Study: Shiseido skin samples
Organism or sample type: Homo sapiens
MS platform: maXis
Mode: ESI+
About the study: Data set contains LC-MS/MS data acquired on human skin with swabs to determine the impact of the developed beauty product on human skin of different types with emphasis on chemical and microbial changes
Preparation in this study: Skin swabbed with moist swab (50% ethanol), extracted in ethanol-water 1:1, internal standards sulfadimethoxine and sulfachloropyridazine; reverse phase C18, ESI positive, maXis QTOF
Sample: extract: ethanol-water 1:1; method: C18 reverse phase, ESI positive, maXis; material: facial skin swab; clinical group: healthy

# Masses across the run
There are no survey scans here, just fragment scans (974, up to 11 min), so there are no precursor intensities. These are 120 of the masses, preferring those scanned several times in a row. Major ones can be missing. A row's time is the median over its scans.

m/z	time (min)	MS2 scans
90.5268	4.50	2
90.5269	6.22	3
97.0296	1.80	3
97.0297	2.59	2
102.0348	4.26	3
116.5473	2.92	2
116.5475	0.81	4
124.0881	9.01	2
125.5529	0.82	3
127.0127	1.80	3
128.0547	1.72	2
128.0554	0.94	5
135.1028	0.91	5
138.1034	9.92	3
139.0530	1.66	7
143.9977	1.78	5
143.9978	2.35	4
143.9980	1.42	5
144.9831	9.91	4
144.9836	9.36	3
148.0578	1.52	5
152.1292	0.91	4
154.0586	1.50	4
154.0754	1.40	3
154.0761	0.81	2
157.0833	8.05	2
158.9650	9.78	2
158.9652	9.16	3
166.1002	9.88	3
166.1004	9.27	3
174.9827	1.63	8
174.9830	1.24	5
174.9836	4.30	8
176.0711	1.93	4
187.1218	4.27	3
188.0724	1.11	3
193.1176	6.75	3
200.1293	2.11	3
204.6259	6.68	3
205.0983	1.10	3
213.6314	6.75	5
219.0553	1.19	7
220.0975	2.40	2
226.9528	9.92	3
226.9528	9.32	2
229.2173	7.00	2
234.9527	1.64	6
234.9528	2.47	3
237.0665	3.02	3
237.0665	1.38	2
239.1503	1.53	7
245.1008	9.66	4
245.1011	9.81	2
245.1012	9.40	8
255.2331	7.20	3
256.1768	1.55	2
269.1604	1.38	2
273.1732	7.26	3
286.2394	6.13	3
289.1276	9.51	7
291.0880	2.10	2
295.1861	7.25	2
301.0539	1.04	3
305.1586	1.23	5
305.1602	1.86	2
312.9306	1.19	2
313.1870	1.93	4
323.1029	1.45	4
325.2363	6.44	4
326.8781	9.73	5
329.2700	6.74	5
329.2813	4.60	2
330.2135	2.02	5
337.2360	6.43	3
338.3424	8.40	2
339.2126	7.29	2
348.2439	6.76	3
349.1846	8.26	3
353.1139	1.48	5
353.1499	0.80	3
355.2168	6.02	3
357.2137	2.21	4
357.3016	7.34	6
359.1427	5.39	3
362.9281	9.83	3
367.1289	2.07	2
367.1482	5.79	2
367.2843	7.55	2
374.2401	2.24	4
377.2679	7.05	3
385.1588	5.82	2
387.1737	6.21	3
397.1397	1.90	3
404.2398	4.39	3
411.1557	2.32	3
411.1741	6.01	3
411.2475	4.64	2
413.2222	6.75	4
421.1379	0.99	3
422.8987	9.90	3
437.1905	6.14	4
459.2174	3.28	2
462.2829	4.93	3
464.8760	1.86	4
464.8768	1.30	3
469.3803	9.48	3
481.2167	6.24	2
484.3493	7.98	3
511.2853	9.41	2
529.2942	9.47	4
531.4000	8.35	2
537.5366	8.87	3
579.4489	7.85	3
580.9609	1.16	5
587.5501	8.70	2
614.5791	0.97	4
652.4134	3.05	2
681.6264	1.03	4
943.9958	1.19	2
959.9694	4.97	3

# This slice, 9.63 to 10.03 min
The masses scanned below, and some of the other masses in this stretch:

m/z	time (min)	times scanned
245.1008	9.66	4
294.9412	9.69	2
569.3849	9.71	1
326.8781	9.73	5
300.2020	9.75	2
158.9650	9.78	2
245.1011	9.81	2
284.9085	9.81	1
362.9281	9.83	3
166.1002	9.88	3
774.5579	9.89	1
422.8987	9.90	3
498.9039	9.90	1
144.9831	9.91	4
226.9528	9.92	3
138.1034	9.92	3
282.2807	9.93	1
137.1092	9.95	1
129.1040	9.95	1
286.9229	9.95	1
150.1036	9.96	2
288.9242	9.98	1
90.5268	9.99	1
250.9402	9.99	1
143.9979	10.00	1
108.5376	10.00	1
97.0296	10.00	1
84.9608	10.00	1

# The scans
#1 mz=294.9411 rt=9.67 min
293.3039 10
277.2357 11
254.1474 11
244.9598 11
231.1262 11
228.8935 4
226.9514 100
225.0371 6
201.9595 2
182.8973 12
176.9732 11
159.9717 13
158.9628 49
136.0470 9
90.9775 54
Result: Reads as salt cluster ion.

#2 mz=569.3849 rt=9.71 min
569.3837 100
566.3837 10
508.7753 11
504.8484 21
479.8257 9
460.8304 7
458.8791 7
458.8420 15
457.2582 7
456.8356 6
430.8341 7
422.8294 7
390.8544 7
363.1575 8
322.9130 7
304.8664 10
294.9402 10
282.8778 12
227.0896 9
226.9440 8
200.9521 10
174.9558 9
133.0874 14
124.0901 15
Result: Composition C33H54NaO6+; not identified further. Another ion of the same compound would help confirm this.

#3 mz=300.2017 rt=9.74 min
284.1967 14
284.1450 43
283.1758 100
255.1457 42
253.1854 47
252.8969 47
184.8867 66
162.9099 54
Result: Composition C12H30NO7+; not identified further. This scan alone may not settle the call. Much of the strong signal is not assigned to this ion.

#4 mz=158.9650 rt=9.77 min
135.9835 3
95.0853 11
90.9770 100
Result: Reads as salt cluster ion. This scan alone may not settle the call.

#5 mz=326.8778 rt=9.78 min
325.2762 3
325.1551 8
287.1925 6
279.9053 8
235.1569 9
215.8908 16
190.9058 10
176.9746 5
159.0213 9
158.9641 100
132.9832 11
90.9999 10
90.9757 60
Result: Reads as inorganic or metal-containing ion. This scan alone may not settle the call.

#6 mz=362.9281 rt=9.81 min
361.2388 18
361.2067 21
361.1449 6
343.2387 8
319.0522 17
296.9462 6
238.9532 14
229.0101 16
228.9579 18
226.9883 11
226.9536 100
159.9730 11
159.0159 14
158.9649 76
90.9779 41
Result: Reads as salt cluster ion. This scan alone may not settle the call.

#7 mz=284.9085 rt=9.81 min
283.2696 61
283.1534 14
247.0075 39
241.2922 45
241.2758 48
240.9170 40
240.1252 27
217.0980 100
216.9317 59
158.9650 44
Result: Reads as inorganic or metal-containing ion. This scan alone may not settle the call.

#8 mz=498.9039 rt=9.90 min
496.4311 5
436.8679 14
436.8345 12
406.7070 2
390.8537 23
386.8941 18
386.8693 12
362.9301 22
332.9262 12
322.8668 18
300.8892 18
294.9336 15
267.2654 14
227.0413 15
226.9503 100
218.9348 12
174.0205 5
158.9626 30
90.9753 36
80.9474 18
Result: Reads as salt cluster ion. This scan alone may not settle the call.

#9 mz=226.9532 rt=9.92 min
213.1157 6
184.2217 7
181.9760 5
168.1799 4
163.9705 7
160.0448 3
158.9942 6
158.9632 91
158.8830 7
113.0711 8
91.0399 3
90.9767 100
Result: Reads as salt cluster ion.

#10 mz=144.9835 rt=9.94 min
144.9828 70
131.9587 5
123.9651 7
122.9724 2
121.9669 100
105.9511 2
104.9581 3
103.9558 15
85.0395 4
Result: Reads as inorganic or metal-containing ion.

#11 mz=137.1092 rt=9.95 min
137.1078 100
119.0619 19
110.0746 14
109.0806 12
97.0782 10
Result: Ion C8H13N2+, likely [M+H]+ of C8H12N2; structure open.

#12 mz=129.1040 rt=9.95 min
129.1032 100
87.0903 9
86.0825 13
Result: Ion formula probably C6H13N2O+.
Peaks:
m/z 87.0903 C4H11N2+
m/z 129.1032 C6H13N2O+ (precursor)

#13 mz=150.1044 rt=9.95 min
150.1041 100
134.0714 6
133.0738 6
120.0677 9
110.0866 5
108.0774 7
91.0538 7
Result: Ion C8H12N3+, likely [M+H]+ of C8H11N3; structure open. This scan alone may not settle the call.
Structure candidates for C8H11N3 [M+H]+, most likely first:
Cyprodinil-TP CGA 249287, Cc1cc(C2CC2)nc(N)n1 24%
3-ethanimidoyl-5-methylpyridin-4-amine, CC(=N)c1cncc(C)c1N 4%
none of these 72%
Peaks:
m/z 91.0538 C7H7+
m/z 134.0714 C7H8N3+
m/z 150.1041 C8H12N3+ (precursor)

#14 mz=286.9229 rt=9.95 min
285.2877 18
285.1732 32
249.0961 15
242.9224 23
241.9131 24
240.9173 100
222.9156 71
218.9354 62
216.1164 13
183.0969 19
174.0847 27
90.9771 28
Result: Reads as inorganic or metal-containing ion. This scan alone may not settle the call.

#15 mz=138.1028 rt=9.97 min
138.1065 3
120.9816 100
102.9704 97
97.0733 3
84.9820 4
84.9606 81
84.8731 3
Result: Ion C7H12N3+, likely [M+H]+ of C7H11N3; structure open. Much of the strong signal is not assigned to this ion.

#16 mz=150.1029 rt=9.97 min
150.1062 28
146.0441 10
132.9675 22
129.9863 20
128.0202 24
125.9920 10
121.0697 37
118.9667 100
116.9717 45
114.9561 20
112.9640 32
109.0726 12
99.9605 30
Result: Composition C8H12N3+; not identified further. This scan alone may not settle the call. Much of the strong signal is not assigned to this ion.

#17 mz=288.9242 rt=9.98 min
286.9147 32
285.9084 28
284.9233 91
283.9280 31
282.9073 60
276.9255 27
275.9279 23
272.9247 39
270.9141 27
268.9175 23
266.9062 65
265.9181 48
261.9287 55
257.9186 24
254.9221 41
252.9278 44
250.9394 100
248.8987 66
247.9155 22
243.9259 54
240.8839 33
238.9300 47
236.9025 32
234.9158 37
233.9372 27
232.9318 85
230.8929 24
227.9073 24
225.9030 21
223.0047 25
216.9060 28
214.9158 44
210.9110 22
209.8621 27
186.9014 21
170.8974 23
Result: Losses from the precursor: H2O to 270.9141, HF to 268.9175.

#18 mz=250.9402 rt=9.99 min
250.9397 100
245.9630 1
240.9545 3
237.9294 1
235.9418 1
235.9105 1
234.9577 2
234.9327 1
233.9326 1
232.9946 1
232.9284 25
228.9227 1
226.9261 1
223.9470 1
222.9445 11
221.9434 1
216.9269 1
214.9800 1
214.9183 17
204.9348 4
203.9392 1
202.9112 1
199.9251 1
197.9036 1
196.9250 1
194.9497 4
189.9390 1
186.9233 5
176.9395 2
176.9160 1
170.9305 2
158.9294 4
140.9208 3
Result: Reads as inorganic or metal-containing ion.

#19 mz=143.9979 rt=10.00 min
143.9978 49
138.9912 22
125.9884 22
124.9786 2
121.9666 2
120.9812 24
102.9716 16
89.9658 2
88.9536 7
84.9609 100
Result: Reads as inorganic or metal-containing ion.

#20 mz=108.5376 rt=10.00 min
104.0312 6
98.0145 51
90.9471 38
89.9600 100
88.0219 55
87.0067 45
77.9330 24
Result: Reads as inorganic or metal-containing ion. This scan alone may not settle the call.

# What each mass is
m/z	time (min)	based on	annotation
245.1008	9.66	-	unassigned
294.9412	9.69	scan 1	probably a salt cluster ion
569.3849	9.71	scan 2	probably C33H54NaO6+
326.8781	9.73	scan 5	probably an inorganic or metal-containing ion
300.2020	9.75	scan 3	probably C12H30NO7+ (the spectrum may be mixed)
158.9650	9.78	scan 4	probably a salt cluster ion
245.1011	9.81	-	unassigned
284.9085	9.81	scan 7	probably an inorganic or metal-containing ion
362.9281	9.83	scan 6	probably a salt cluster ion
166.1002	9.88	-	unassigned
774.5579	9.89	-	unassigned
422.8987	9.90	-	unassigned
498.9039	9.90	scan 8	probably a salt cluster ion
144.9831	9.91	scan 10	probably an inorganic or metal-containing ion
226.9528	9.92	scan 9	probably a salt cluster ion
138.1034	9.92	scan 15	probably C7H11N3 [M+H]+ (the spectrum may be mixed)
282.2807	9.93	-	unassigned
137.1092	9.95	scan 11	probably C8H12N2 [M+H]+
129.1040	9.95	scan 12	tentatively C6H13N2O+
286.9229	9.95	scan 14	probably an inorganic or metal-containing ion
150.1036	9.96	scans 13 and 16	probably C8H11N3 [M+H]+
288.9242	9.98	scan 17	unassigned
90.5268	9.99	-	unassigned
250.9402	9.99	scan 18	probably an inorganic or metal-containing ion
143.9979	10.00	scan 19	probably an inorganic or metal-containing ion
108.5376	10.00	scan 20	probably an inorganic or metal-containing ion
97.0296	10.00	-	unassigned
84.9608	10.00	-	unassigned